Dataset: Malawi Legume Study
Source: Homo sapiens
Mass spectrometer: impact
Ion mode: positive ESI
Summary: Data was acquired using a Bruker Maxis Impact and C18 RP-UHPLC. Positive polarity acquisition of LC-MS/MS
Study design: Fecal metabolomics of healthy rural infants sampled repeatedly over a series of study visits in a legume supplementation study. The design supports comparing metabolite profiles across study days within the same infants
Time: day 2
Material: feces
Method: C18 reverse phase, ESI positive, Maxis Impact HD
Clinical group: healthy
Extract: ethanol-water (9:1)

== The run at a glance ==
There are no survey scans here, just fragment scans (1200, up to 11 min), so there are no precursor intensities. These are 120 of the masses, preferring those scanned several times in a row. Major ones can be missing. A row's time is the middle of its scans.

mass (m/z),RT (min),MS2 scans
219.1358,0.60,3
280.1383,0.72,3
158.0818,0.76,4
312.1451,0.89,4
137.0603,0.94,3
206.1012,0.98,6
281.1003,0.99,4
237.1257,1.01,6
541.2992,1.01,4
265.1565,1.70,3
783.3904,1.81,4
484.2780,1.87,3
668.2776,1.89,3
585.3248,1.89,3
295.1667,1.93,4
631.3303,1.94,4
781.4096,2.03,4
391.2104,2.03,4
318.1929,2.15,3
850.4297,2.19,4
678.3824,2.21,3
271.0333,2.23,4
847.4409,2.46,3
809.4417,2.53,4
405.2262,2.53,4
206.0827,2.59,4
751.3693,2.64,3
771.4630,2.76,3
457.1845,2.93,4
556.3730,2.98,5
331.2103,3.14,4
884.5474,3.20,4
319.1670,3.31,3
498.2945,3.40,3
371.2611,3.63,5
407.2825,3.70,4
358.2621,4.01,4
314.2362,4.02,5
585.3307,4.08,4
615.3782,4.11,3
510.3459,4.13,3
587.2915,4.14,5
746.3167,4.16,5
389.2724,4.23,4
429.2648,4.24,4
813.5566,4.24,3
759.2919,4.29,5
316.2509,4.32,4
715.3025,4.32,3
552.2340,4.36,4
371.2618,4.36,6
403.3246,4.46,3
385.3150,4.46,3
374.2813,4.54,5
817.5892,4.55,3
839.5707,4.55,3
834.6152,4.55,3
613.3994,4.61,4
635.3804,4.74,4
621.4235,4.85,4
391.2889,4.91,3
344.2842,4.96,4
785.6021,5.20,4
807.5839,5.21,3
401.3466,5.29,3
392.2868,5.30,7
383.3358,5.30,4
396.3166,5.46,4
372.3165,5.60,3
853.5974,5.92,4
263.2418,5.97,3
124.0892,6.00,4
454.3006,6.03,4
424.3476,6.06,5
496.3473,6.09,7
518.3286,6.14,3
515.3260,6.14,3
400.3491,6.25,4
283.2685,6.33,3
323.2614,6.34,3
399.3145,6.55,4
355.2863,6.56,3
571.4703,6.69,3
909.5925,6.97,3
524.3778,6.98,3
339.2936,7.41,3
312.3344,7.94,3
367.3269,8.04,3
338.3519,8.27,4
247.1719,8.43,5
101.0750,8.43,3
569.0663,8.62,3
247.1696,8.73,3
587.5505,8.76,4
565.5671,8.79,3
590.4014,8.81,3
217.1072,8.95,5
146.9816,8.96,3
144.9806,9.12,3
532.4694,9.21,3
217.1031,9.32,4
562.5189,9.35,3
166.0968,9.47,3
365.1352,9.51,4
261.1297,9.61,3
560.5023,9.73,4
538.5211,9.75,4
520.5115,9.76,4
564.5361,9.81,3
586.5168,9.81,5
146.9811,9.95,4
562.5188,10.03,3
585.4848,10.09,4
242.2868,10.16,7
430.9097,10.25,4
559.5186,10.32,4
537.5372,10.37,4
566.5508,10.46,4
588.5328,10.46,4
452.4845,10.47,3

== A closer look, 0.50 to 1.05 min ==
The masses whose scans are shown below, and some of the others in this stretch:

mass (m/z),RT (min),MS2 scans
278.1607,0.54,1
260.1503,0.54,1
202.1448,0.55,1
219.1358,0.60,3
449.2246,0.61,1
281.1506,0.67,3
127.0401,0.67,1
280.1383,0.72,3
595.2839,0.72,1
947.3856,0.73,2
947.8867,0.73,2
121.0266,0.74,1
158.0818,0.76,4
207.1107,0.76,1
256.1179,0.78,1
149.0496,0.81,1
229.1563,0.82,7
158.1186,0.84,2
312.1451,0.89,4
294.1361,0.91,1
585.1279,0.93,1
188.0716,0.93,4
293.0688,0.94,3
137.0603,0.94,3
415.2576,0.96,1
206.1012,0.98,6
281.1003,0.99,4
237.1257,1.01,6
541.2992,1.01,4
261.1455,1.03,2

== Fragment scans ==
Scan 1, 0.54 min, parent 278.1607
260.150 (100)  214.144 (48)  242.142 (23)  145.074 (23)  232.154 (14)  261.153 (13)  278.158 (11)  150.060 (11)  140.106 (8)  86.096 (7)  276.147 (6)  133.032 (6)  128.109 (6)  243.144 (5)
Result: Ion C12H24NO6+, likely [M+H]+ of C12H23NO6; structure open. Estimated probability 0.96.
Peak assignments:
- 86.096 C5H12N+
- 140.106 C8H14NO+
- 214.144 C11H20NO3+ (loss of CH2O2 + H2O)
- 232.154 C11H22NO4+ (loss of CH2O2)
- 260.150 C12H22NO5+ (loss of H2O)
- 278.158 precursor

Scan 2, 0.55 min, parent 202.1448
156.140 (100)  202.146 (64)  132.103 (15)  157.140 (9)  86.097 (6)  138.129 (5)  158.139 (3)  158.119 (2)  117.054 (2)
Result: Losses from the precursor: CH2O2 to 156.140. Tentative formulas, best first: C10H20NO3+, score 0.92. Top candidate: [M+H]+ of C10H19NO3. Under C10H20NO3+: fragment formulas: 156.140 C9H18NO+, 138.129 C9H16N+, 132.103 C6H14NO2+, 86.097 C5H12N+.

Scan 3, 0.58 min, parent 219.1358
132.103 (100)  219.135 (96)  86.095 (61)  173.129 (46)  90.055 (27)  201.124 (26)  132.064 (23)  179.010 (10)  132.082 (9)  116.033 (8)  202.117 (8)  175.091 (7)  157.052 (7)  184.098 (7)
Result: Tentatively Serylleucine, CC(C)CC(NC(=O)C(N)CO)C(=O)O or a related isomer (C9H18N2O4, [M+H]+). Estimated probability 0.65. Likely class: Carboxylic acids and derivatives.
Peak assignments:
- 90.055 C3H8NO2+
- 116.033 C4H6NO3+
- 132.064 C5H10NO3+ (loss of C4H9NO)
- 132.103 C6H14NO2+ (loss of C3H5NO2)
- 173.129 C8H17N2O2+ (loss of CH2O2)
- 184.098 C9H14NO3+ (loss of H2O + NH3)
- 201.124 C9H17N2O3+ (loss of H2O)
- 219.135 precursor

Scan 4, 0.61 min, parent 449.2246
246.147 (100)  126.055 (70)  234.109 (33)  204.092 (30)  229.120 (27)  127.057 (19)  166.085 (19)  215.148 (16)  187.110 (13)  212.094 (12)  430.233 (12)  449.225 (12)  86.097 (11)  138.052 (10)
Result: Ion C18H33N4O9+, likely [M+H]+ of C18H32N4O9; structure open. Estimated probability 0.77.
Structure candidates for C18H32N4O9 [M+H]+, most likely first:
- CC(=O)NC1C(NC(=O)CC(N)C(=O)NC(CC(C)C)C(=O)O)OC(CO)C(O)C1O (in silico), p=0.06
- CC(=O)NC1C(NC(=O)CC(NC(=O)C(N)CC(C)C)C(=O)O)OC(CO)C(O)C1O (in silico), p=0.06
- CCC(C)C(NC(=O)C(N)CC(=O)NC1OC(CO)C(O)C(O)C1NC(C)=O)C(=O)O (in silico), p=0.03
- other, p=0.85
Peak assignments:
- 86.097 C5H12N+
- 126.055 C6H8NO2+
- 234.109 C8H16N3O5+
- 449.225 precursor

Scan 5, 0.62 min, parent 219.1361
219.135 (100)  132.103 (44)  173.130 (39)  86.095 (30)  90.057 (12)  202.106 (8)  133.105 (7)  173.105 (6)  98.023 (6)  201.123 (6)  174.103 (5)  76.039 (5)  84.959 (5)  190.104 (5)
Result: Tentative composition C9H19N2O4+. A better scan would help confirm this. Estimated probability 0.84.
Structure candidates for C9H18N2O4 [M+H]+, most likely first:
- Serylleucine, CC(C)CC(NC(=O)C(N)CO)C(=O)O, p=0.25
- CC(C)CC(NC(=O)C(O)CN)C(=O)O, p=0.06
- other, p=0.69
Peak assignments:
- 76.039 C2H6NO2+
- 98.023 C4H4NO2+
- 132.103 C6H14NO2+ (loss of C3H5NO2)
- 173.130 C8H17N2O2+ (loss of CH2O2)
- 201.123 C9H17N2O3+ (loss of H2O)
- 202.106 C9H16NO4+ (loss of NH3)
- 219.135 precursor

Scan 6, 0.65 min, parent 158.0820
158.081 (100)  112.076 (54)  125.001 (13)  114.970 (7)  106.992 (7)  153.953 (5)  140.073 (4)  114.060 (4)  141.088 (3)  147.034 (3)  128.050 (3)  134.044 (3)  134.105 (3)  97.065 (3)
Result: Ion C7H12NO3+, likely [M+H]+ of C7H11NO3; structure open. Estimated probability 0.81.
Structure candidates for C7H11NO3 [M+H]+, most likely first:
- Furanomycin, CC1C=CC(C(N)C(=O)O)O1, p=0.10
- other, p=0.90
Peak assignments:
- 97.065 C6H9O+ (loss of CH3NO2)
- 112.076 C6H10NO+ (loss of CH2O2)
- 158.081 precursor

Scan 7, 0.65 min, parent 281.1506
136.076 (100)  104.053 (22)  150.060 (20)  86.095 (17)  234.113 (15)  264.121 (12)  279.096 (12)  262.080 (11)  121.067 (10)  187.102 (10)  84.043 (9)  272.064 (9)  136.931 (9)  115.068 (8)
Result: Tentatively Tyrosyl-Valine, CC(C)C(NC(=O)C(N)Cc1ccc(O)cc1)C(=O)O or a related isomer (C14H20N2O4, [M+H]+). Estimated probability 0.56. Likely class: Carboxylic acids and derivatives.
Structure candidates for C14H20N2O4 [M+H]+, most likely first:
- Tyrosyl-Valine, CC(C)C(NC(=O)C(N)Cc1ccc(O)cc1)C(=O)O, p=0.15
- other, p=0.85
Peak assignments:
- 84.043 C4H6NO+
- 136.076 C8H10NO+
- 234.113 C13H16NO3+ (loss of CH5NO)

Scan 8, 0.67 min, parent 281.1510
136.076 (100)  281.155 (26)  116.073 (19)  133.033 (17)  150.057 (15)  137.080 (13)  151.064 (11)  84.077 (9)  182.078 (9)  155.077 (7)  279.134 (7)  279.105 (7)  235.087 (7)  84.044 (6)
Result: Ion C14H21N2O4+, likely [M+H]+ of C14H20N2O4; structure open. Estimated probability 0.78. Likely class: Carboxylic acids and derivatives.
Peak assignments:
- 84.044 C4H6NO+
- 136.076 C8H10NO+

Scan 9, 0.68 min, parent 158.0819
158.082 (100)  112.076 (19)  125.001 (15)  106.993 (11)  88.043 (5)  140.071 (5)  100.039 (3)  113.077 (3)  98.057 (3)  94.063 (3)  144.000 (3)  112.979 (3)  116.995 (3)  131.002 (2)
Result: Ion C7H12NO3+, likely [M+H]+ of C7H11NO3; structure open.

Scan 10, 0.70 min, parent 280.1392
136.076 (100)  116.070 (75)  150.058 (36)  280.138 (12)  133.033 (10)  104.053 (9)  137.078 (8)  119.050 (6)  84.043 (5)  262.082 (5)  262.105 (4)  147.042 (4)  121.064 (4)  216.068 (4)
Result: Small ions: 116.070 C5H10NO2+. Tentative formulas, best first: C12H26NO2S2+, score 0.13.

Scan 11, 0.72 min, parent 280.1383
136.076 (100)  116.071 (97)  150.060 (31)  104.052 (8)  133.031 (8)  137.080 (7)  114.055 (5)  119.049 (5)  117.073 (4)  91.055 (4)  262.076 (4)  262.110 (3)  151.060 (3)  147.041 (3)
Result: Small ions: 116.071 C5H10NO2+, 114.055 C5H8NO2+.

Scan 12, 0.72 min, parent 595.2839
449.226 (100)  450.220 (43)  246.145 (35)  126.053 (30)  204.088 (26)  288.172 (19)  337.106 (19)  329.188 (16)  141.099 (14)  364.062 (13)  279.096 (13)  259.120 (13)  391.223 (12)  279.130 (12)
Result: Losses from the precursor: C6H10O4 to 449.226.

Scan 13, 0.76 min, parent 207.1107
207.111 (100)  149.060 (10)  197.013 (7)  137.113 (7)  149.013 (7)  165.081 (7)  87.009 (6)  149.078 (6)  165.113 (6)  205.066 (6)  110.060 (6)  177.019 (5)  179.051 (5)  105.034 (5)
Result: Tentative composition C9H16N2NaO2+. Another ion of the same compound would help confirm this.

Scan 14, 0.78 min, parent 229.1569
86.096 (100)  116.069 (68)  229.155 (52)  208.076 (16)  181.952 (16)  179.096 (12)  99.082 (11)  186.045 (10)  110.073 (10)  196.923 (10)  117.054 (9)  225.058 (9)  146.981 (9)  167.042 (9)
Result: The ion is C11H21N2O3+. A better scan would help confirm this.

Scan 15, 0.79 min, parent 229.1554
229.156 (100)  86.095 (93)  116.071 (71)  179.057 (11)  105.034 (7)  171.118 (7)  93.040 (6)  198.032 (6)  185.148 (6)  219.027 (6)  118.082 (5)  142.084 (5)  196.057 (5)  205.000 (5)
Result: Tentative composition C11H21N2O3+.

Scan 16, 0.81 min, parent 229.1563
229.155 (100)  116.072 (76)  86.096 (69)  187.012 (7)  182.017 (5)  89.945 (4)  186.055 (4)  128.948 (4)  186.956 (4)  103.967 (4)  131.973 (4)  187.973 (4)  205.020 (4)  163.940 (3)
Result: Tentative composition C11H21N2O3+. Estimated probability 0.56. Likely class: Carboxylic acids and derivatives.
Structure candidates for C11H20N2O3 [M+H]+, most likely first:
- H-Ile-Pro-OH, CCC(C)C(N)C(=O)N1CCCC1C(=O)O, p=0.16
- Leucylproline, CC(C)CC(N)C(=O)N1CCCC1C(=O)O, p=0.06
- other, p=0.78
Peak assignments:
- 86.096 C5H12N+
- 116.072 C5H10NO2+
- 229.155 precursor

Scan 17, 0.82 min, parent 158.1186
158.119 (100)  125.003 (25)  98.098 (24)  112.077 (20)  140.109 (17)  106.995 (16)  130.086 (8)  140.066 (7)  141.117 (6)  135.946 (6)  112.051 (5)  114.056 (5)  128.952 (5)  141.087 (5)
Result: Losses from the precursor: H2O to 140.109, C2H4 to 130.086, C2H6O to 112.077, C2H4O2 to 98.098. Small ions: 114.056 C5H8NO2+, 112.077 C6H10NO+.

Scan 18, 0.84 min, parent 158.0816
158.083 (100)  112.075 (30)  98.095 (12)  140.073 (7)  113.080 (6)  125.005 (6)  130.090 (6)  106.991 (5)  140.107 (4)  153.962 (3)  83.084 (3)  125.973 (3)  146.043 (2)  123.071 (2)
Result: Losses from the precursor: CH2O2 to 112.075. Tentative formulas, best first: C7H12NO3+, score 0.80. Top candidate: [M+H]+ of C7H11NO3. Under C7H12NO3+: fragment formulas: 112.075 C6H10NO+, 83.084 C6H11+.

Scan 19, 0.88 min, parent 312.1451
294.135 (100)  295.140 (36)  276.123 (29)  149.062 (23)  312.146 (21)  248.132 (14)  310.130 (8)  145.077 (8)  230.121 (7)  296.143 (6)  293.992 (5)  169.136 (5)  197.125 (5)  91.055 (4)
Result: The ion is C15H22NO6+. A better scan would help confirm this. Estimated probability 0.93.
Peak assignments:
- 91.055 C7H7+
- 276.123 C15H18NO4+ (loss of 2 H2O)
- 294.135 C15H20NO5+ (loss of H2O)
- 312.146 precursor

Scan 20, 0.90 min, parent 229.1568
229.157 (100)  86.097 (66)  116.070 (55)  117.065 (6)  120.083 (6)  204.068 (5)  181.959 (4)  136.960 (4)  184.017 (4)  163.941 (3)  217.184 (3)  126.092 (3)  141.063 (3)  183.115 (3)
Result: Ion C11H21N2O3+, likely [M+H]+ of C11H20N2O3; structure open. Estimated probability 0.90. Likely class: Carboxylic acids and derivatives. A better scan would help confirm this.
Structure candidates for C11H20N2O3 [M+H]+, most likely first:
- Leucylproline, CC(C)CC(N)C(=O)N1CCCC1C(=O)O, p=0.10
- H-Ile-Pro-OH, CCC(C)C(N)C(=O)N1CCCC1C(=O)O, p=0.09
- other, p=0.81
Peak assignments:
- 86.097 C5H12N+
- 116.070 C5H10NO2+
- 117.065 C4H9N2O2+
- 126.092 C7H12NO+
- 229.157 precursor

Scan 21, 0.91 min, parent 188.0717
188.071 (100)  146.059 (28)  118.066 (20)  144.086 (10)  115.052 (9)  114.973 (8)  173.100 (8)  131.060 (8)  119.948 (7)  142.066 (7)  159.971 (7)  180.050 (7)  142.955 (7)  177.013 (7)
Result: The ion is C11H10NO2+.

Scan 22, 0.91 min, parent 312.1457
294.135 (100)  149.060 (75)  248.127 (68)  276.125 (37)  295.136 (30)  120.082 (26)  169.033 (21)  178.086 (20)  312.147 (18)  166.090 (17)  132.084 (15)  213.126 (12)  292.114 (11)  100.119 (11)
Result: Ion C15H22NO6+, likely [M+H]+ of C15H21NO6; structure open. A better scan would help confirm this. Estimated probability 0.92.
Structure candidates for C15H21NO6 [M+H]+, most likely first:
- CC1OC(O)(CNC(Cc2ccccc2)C(=O)O)C(O)C1O (in silico), p=0.13
- CC1OC(O)C(NC(Cc2ccccc2)C(=O)O)C(O)C1O (in silico), p=0.03
- other, p=0.84
Peak assignments:
- 120.082 C8H10N+
- 149.060 C9H9O2+
- 178.086 C10H12NO2+
- 248.127 C14H18NO3+ (loss of CH2O2 + H2O)
- 276.125 C15H18NO4+ (loss of 2 H2O)
- 294.135 C15H20NO5+ (loss of H2O)
- 312.147 precursor

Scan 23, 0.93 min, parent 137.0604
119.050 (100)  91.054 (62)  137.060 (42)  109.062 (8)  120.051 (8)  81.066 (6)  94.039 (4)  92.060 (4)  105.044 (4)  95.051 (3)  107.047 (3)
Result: [M+H]+ of Phenylacetic acid (C8H8O2); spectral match. O=C(O)Cc1ccccc1. Class: Benzenoids / Benzene and substituted derivatives.
Peak assignments:
- 91.054 C7H7+ benzyl/tropylium
- 119.050 C8H7O+ (loss of H2O)
- 137.060 precursor

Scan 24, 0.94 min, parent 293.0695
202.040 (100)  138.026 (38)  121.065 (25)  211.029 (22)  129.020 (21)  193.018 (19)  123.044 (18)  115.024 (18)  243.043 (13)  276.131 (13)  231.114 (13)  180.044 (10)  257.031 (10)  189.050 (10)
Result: Tentative formulas, best first: C12H13N4O3S+, score 0.19.

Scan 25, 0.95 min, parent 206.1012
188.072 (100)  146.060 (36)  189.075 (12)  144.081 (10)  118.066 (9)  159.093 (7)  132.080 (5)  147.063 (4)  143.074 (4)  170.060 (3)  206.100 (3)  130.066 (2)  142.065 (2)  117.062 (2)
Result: Small ions: 144.081 C10H10N+, 132.080 C9H10N+, 118.066 C8H8N+.

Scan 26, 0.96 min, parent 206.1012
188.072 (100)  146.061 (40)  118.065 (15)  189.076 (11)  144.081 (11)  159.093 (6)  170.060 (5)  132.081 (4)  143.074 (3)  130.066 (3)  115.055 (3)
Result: Small ions: 144.081 C10H10N+, 118.065 C8H8N+.

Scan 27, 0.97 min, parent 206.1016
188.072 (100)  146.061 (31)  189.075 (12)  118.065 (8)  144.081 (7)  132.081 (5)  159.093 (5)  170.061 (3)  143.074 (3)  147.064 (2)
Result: Small ions: 144.081 C10H10N+, 132.081 C9H10N+, 118.065 C8H8N+.

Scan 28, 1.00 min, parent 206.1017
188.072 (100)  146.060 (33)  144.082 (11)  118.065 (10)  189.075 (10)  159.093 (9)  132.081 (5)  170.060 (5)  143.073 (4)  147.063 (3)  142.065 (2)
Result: Small ions: 144.082 C10H10N+.

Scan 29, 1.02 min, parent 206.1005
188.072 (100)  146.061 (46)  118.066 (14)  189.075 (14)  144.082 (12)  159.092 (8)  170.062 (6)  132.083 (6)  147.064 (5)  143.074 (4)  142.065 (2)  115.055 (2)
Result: Small ions: 144.082 C10H10N+, 118.066 C8H8N+.

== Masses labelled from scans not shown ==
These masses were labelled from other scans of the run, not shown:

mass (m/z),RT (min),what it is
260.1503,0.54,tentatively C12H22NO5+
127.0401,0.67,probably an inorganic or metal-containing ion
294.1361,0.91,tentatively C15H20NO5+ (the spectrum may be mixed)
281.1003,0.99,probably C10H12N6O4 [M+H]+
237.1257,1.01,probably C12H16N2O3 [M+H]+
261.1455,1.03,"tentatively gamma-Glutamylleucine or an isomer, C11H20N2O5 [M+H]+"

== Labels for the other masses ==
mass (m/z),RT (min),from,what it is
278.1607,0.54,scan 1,probably C12H23NO6 [M+H]+
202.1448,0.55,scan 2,unknown
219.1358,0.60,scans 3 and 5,"tentatively Serylleucine or an isomer, C9H18N2O4 [M+H]+"
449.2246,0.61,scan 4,probably C18H32N4O9 [M+H]+
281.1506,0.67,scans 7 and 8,"tentatively Tyrosyl-Valine or an isomer, C14H20N2O4 [M+H]+"
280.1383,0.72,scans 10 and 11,unknown
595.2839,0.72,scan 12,unknown
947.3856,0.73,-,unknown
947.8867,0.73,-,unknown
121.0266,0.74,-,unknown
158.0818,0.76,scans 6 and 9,probably C7H11NO3 [M+H]+
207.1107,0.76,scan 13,tentatively C9H16N2NaO2+
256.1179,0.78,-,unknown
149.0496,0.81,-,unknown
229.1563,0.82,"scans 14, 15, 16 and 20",probably C11H20N2O3 [M+H]+
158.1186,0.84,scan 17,unknown
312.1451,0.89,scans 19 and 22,probably C15H21NO6 [M+H]+
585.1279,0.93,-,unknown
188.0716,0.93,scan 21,probably C11H10NO2+
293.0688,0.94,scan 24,unknown
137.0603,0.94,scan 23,"putatively Phenylacetic acid, C8H8O2 [M+H]+"
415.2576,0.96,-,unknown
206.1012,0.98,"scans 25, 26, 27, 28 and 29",unknown
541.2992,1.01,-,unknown